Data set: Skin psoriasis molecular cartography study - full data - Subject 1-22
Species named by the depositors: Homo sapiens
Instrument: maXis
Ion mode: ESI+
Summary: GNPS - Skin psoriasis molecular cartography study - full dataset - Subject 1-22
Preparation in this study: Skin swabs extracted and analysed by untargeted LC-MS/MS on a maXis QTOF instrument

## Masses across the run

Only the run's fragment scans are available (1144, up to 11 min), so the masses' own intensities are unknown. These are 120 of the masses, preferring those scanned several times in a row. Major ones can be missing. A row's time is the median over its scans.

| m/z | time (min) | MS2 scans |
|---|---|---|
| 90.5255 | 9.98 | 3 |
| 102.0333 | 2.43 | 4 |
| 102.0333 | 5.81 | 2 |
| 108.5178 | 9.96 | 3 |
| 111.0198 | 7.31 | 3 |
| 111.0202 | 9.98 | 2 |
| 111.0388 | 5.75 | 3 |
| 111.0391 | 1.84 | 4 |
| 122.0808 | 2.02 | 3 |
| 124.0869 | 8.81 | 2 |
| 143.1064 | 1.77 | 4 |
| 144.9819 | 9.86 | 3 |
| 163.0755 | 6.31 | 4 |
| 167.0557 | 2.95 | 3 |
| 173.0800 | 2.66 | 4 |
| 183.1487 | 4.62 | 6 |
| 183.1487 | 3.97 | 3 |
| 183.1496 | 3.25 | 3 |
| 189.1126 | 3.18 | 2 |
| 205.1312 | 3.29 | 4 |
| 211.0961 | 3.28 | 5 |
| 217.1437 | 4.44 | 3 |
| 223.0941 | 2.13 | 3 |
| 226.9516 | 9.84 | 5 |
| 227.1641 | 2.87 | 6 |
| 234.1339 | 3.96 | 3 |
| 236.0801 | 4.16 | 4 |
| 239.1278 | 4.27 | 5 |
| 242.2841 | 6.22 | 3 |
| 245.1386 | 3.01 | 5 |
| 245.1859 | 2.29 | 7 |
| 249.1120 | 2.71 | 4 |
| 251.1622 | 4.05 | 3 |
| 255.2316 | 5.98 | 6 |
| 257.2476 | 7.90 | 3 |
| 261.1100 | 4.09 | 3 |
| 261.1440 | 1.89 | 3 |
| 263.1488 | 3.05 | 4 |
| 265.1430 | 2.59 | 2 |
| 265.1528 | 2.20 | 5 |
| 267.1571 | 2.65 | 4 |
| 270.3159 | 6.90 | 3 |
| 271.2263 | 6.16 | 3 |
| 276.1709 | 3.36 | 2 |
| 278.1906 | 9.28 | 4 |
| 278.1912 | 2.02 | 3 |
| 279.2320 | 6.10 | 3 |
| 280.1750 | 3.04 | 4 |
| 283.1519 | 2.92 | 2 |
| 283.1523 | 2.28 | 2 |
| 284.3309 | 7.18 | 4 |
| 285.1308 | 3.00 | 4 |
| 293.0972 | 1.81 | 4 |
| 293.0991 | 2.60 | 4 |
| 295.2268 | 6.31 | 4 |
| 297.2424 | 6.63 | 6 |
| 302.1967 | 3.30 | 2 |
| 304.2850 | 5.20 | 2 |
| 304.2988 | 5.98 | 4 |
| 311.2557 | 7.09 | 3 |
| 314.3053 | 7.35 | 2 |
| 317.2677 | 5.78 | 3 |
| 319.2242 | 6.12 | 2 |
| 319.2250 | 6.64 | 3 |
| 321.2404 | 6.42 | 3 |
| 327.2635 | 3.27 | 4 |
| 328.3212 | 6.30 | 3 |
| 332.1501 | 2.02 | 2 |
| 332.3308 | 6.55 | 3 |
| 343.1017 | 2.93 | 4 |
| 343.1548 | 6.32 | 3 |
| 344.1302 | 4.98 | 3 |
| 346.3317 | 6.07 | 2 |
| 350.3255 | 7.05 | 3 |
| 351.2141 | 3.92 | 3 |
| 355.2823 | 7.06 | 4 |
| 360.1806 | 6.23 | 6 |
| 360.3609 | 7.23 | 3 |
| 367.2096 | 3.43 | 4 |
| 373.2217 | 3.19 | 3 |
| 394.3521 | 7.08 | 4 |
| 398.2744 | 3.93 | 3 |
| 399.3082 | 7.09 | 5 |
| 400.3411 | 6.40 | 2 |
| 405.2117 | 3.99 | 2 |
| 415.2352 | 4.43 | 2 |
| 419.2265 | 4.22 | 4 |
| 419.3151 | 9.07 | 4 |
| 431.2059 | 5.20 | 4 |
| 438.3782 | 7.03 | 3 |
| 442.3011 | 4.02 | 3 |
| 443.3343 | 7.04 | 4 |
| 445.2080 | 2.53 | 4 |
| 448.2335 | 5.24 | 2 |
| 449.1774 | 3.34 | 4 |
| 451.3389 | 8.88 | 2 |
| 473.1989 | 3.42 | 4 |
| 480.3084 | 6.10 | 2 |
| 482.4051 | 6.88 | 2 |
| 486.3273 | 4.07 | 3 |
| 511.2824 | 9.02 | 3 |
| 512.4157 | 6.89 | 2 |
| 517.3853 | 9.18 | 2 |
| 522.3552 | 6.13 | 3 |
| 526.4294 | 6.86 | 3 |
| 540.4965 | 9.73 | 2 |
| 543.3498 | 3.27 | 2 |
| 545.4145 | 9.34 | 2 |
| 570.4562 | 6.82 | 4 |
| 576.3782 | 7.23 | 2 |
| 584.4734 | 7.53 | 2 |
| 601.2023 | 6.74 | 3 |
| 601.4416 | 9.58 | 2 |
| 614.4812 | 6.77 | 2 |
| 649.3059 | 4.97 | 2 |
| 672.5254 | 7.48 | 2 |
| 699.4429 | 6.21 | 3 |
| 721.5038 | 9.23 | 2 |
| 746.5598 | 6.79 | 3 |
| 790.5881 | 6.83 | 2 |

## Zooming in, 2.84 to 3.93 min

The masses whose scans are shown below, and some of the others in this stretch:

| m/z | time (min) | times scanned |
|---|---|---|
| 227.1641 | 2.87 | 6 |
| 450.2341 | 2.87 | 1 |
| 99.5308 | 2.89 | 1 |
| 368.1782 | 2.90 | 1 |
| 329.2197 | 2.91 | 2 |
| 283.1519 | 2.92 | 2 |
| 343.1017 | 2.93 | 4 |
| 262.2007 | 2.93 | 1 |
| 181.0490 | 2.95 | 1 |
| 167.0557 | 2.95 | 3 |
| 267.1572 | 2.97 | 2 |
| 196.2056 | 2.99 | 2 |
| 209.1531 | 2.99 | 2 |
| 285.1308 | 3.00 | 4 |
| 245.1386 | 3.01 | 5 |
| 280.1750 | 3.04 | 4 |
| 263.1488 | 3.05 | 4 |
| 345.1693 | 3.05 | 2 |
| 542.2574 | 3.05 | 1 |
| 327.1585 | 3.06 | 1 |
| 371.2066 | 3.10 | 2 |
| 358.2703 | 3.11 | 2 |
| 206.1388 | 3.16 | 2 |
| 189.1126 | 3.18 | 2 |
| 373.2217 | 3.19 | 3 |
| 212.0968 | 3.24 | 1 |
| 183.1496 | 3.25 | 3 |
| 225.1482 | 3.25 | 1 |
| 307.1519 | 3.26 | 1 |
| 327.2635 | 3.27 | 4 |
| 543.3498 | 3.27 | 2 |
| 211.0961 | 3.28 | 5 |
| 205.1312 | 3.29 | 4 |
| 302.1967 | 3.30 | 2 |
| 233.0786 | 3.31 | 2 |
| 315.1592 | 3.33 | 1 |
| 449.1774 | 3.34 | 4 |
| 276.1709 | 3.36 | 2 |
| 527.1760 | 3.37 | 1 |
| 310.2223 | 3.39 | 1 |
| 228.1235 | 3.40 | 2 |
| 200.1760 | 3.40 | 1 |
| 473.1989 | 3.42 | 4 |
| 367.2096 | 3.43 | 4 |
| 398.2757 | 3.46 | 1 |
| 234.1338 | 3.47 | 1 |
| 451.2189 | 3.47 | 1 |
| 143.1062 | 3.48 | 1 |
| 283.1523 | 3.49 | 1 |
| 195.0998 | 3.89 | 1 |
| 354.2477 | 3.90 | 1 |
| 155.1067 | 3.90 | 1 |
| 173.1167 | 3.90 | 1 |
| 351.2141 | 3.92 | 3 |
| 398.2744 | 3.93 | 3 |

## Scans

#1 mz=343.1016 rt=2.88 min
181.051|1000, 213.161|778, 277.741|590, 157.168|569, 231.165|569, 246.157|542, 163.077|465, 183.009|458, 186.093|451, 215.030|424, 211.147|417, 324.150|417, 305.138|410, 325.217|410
Tentative composition C15H19O9+. This scan alone may not settle the call. Much of the strong signal is not assigned to this ion.

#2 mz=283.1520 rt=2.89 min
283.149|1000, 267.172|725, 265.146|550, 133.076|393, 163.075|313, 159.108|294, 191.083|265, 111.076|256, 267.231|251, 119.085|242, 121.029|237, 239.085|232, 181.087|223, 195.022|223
By mass alone: 133.076 C8H9N2+, 119.085 C9H11+.

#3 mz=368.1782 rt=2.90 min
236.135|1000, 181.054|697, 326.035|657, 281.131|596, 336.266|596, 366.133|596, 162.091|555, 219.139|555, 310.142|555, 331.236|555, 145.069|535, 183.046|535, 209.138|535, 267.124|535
Tentative composition C17H26N3O6+. This scan alone may not settle the call.

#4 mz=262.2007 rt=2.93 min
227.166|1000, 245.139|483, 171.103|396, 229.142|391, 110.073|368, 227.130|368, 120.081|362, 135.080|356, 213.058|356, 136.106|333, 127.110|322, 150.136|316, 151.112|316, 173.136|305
Tentative composition C13H28NO4+. Much of the strong signal is not assigned to this ion.

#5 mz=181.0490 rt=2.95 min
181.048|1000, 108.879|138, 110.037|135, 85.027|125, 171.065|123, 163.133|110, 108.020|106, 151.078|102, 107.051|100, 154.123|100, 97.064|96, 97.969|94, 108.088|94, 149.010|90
Tentative composition C9H9O4+. This scan alone may not settle the call.

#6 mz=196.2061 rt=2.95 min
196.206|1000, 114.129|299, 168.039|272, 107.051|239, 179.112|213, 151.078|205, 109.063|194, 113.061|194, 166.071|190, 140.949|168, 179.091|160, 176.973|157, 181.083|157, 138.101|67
Unknown.

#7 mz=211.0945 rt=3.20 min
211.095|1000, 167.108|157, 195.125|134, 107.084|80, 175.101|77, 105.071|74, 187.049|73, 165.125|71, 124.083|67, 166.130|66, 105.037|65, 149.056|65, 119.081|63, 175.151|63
Tentative composition C9H16NaO4+.

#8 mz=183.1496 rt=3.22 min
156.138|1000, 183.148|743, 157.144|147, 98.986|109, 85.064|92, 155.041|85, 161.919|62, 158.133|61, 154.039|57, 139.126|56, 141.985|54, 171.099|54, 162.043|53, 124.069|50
C10H19N2O+; most likely C10H18N2O as [M+H]+. No structure assigned. This scan alone may not settle the call.
Peaks: 183.148 = precursor; 156.138 = C9H18NO+ (HCN lost); 85.064 = C5H9O+ (C5H10N2 lost)

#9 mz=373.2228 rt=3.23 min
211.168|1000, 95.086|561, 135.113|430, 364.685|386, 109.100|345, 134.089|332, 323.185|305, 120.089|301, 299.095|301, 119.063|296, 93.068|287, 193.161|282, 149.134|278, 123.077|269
The ion is C19H33O7+. This scan alone may not settle the call. Much of the strong signal is not assigned to this ion.

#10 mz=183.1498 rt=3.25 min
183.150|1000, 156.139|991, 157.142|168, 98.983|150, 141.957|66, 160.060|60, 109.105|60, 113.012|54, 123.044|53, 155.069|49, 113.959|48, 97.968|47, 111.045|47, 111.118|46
C10H19N2O+; most likely C10H18N2O as [M+H]+. No structure assigned. This scan alone may not settle the call.
Peaks: 183.150 = precursor; 156.139 = C9H18NO+ (HCN lost); 111.118 = C8H15+ (C2H4N2O lost)

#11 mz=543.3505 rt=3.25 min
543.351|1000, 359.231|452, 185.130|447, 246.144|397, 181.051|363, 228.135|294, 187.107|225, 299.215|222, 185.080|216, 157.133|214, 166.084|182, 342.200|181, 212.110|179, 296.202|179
Tentative composition C25H47N6O7+.
Peaks: 543.351 = precursor; 359.231 = C16H31N4O5+; 296.202 = C20H26NO+; 246.144 = C10H20N3O4+; 228.135 = C10H18N3O3+; 187.107 = C8H15N2O3+; 185.080 = C9H13O4+; 157.133 = C8H17N2O+

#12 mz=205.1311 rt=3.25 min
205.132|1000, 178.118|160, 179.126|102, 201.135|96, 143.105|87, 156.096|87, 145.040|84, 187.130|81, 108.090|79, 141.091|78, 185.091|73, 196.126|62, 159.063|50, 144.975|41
Appears at about the same time as scan 8, and the two masses fit one molecule, C10H18N2O, as [M+H]+ there and [M+Na]+ here. That would make the ion C10H18N2NaO+.

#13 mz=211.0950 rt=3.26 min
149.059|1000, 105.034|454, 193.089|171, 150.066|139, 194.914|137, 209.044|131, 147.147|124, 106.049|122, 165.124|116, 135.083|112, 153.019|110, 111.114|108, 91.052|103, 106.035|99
Tentatively 2-(2-Hydroxyethoxy)ethyl benzoate, O=C(OCCOCCO)c1ccccc1 (C11H14O4, [M+H]+). Likely class: Benzene and substituted derivatives. This scan alone may not settle the call.
Peaks: 153.019 = C7H5O4+ (C4H10 lost); 149.059 = C9H9O2+ (C2H6O2 lost); 105.034 = C7H5O+
Candidates for C11H14O4 [M+H]+, with the chance of each: 68% 2-(2-Hydroxyethoxy)ethyl benzoate, O=C(OCCOCCO)c1ccccc1; 32% other

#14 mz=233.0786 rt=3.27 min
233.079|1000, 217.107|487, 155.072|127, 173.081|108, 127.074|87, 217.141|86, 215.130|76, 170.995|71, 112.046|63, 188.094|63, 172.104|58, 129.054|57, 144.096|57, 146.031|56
Tentative composition C11H14NaO4+. This scan alone may not settle the call.

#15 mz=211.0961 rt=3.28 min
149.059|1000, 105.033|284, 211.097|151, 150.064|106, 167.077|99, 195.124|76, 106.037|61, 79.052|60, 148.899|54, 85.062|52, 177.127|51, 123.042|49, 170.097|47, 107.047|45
C11H15O4+; most likely C11H14O4 as [M+H]+. No structure assigned. This scan alone may not settle the call.
Peaks: 211.097 = precursor; 149.059 = C9H9O2+ (C2H6O2 lost); 105.033 = C7H5O+
Candidates for C11H14O4 [M+H]+, with the chance of each: 11% 2-(2-Hydroxyethoxy)ethyl benzoate, O=C(OCCOCCO)c1ccccc1; 89% other

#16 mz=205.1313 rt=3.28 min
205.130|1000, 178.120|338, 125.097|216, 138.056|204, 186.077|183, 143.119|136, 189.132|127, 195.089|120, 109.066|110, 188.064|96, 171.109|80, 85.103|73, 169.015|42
Elutes with scan 8, and the two masses fit one molecule, C10H18N2O, as [M+H]+ there and [M+Na]+ here. That would make the ion C10H18N2NaO+.

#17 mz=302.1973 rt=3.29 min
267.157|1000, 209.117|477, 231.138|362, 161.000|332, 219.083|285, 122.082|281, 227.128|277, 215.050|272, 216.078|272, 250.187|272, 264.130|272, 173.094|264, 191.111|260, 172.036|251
Tentative composition C15H28NO5+. Much of the strong signal is not assigned to this ion.

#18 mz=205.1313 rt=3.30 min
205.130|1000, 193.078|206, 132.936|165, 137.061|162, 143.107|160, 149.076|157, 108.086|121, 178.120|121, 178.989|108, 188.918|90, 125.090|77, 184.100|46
Elutes with scan 8, and together they fit one molecule, C10H18N2O, as [M+H]+ there and [M+Na]+ here. The ion is then C10H18N2NaO+.

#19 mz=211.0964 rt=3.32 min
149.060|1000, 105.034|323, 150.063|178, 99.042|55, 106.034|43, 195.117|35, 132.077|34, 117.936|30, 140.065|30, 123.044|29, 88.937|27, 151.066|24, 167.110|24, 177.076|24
Tentatively 2-(2-Hydroxyethoxy)ethyl benzoate, O=C(OCCOCCO)c1ccccc1 (C11H14O4, [M+H]+). This scan alone may not settle the call.
Peaks: 149.060 = C9H9O2+ (C2H6O2 lost); 105.034 = C7H5O+
Candidates for C11H14O4 [M+H]+, with the chance of each: 52% 2-(2-Hydroxyethoxy)ethyl benzoate, O=C(OCCOCCO)c1ccccc1; 3% 2-(1-hydroxyethoxy)ethyl benzoate, CC(O)OCCOC(=O)c1ccccc1; 45% other

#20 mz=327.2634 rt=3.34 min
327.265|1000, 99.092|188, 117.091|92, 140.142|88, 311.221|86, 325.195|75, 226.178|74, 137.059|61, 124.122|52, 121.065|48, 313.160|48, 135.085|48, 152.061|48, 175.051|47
By mass alone: 140.142 C9H18N+, 99.092 C5H11N2+. Formula candidates: C18H35N2O3+, score 0.29.

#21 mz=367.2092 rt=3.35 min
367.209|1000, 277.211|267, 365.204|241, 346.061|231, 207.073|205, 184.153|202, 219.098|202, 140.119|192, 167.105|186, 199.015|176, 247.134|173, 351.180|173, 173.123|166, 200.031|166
Tentative composition C18H32NaO6+. This scan alone may not settle the call.

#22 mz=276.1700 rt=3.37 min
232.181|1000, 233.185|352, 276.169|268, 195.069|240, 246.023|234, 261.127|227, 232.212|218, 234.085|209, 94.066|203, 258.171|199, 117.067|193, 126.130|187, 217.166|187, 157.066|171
The ion is C15H22N3O2+. This scan alone may not settle the call. Much of the strong signal is not assigned to this ion.

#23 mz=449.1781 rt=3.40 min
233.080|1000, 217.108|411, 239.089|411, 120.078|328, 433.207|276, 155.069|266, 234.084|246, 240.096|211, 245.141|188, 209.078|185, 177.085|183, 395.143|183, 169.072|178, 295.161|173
No annotation.

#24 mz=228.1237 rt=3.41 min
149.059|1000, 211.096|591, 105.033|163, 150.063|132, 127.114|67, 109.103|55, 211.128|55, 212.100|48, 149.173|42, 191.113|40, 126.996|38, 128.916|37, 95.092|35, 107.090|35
[M+NH4]+ of C11H14O4, probably 2-(2-Hydroxyethoxy)ethyl benzoate, O=C(OCCOCCO)c1ccccc1. Likely class: Benzene and substituted derivatives. This scan alone may not settle the call.
Peaks: 211.096 = C11H15O4+ (NH3 lost); 149.059 = C9H9O2+; 105.033 = C7H5O+ benzoyl
Candidates for C11H14O4 [M+NH4]+, with the chance of each: 71% 2-(2-Hydroxyethoxy)ethyl benzoate, O=C(OCCOCCO)c1ccccc1; 29% other

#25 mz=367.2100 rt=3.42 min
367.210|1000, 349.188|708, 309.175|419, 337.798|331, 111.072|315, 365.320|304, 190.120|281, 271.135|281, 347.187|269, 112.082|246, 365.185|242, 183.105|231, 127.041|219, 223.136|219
Tentative composition C18H32NaO6+. This scan alone may not settle the call. Much of the strong signal is not assigned to this ion.

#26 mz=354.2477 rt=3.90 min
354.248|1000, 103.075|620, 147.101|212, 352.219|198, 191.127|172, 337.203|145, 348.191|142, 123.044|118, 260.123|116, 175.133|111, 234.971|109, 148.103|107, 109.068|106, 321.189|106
Tentative composition C16H36NO7+. This spectrum alone may not be enough to confirm it.

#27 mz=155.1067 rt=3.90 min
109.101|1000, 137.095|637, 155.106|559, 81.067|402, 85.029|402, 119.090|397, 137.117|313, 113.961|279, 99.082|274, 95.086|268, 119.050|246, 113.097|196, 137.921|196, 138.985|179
C9H15O2+; most likely C9H14O2 as [M+H]+. No structure assigned.
Peaks: 155.106 = precursor; 137.095 = C9H13O+ (H2O lost); 113.097 = C7H13O+ (C2H2O lost); 109.101 = C8H13+ (CH2O2 lost); 95.086 = C7H11+ (C2H4O2 lost); 85.029 = C4H5O2+ (C5H10 lost)
Candidates for C9H14O2 [M+H]+, with the chance of each: 22% Octahydrocoumarin, trans-(-)-, O=C1CCC2CCCCC2O1; 6% 5-(3-methylbut-2-enyl)oxolan-2-one, CC(C)=CCC1CCC(=O)O1; 4% (2-Hydroxymethyl-cyclohexyl)-acetic acid lactone, O=C1CC2CCCCC2CO1; 3% 5-[(Z)-pent-2-enyl]oxolan-2-one, CCC=CCC1CCC(=O)O1; 65% other

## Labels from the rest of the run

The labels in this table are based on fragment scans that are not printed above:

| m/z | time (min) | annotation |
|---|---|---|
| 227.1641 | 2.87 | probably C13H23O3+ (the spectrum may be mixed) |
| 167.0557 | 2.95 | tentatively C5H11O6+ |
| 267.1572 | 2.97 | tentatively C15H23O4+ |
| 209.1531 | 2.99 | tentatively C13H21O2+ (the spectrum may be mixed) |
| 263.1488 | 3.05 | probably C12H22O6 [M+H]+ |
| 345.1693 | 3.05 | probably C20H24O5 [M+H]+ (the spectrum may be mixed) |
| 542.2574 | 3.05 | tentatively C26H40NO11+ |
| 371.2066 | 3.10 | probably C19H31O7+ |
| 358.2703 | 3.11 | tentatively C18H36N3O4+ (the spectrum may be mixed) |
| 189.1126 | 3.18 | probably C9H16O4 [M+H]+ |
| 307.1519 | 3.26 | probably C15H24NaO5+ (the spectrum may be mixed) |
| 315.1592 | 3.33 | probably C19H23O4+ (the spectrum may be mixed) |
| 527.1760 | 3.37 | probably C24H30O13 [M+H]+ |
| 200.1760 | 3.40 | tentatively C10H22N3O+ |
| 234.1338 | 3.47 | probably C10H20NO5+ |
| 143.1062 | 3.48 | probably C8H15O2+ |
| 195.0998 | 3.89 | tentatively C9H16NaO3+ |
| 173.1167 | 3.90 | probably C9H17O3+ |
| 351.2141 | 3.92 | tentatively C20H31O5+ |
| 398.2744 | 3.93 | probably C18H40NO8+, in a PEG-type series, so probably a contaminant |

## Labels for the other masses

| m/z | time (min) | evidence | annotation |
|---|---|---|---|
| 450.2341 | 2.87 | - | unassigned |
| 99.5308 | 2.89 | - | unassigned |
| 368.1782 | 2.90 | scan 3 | tentatively C17H26N3O6+ |
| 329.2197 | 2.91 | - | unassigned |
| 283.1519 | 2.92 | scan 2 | unassigned |
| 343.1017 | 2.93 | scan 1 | tentatively C15H19O9+ (the spectrum may be mixed) |
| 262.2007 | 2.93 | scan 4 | tentatively C13H28NO4+ (the spectrum may be mixed) |
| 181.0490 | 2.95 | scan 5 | tentatively C9H9O4+ |
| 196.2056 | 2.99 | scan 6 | unassigned |
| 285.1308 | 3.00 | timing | probably [M+Na]+ of the molecule that gives 263.1488 (C12H22O6) |
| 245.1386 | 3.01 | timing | probably [M+H-H2O]+ of the molecule that gives 263.1488 (C12H22O6) |
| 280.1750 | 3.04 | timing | probably [M+NH4]+ of the molecule that gives 263.1488 (C12H22O6) |
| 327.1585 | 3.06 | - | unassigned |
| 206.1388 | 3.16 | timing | probably [M+NH4]+ of the molecule that gives 189.1126 (C9H16O4) |
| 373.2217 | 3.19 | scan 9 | probably C19H33O7+ (the spectrum may be mixed) |
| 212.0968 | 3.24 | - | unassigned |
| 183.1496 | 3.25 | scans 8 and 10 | probably C10H18N2O [M+H]+ |
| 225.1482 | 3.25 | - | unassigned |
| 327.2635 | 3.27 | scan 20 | unassigned |
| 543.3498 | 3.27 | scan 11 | tentatively C25H47N6O7+ |
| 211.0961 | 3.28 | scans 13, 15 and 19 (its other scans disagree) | tentatively 2-(2-Hydroxyethoxy)ethyl benzoate, C11H14O4 [M+H]+, usually a lab contaminant |
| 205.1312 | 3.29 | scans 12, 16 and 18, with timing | probably [M+Na]+ of the molecule that gives 183.1496 (C10H18N2O) |
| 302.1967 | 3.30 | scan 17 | tentatively C15H28NO5+ (the spectrum may be mixed) |
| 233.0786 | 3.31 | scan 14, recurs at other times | tentatively C11H14NaO4+ (perhaps background, or a peak's tail) |
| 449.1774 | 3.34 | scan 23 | unassigned |
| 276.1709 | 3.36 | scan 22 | probably C15H22N3O2+ (the spectrum may be mixed) |
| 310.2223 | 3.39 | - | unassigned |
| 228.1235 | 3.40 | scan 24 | likely 2-(2-Hydroxyethoxy)ethyl benzoate, C11H14O4 [M+NH4]+, usually a lab contaminant |
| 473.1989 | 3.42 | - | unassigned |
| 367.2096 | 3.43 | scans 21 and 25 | tentatively C18H32NaO6+ |
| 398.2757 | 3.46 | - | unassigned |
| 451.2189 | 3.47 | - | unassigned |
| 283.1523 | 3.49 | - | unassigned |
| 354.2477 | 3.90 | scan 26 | tentatively C16H36NO7+, in a PEG-type series, so probably a contaminant |
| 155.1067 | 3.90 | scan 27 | probably C9H14O2 [M+H]+ |

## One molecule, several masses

- At 3.05 min, 4 masses probably come from one molecule, C12H22O6: 263.1488 [M+H]+, 285.1308 [M+Na]+, 280.1750 [M+NH4]+ and 245.1386 [M+H-H2O]+.
- At 3.18 min, 2 masses probably come from one molecule, C9H16O4: 189.1126 [M+H]+ and 206.1388 [M+NH4]+.
- At 3.25 min, 2 masses probably come from one molecule, C10H18N2O: 183.1496 [M+H]+ and 205.1312 [M+Na]+.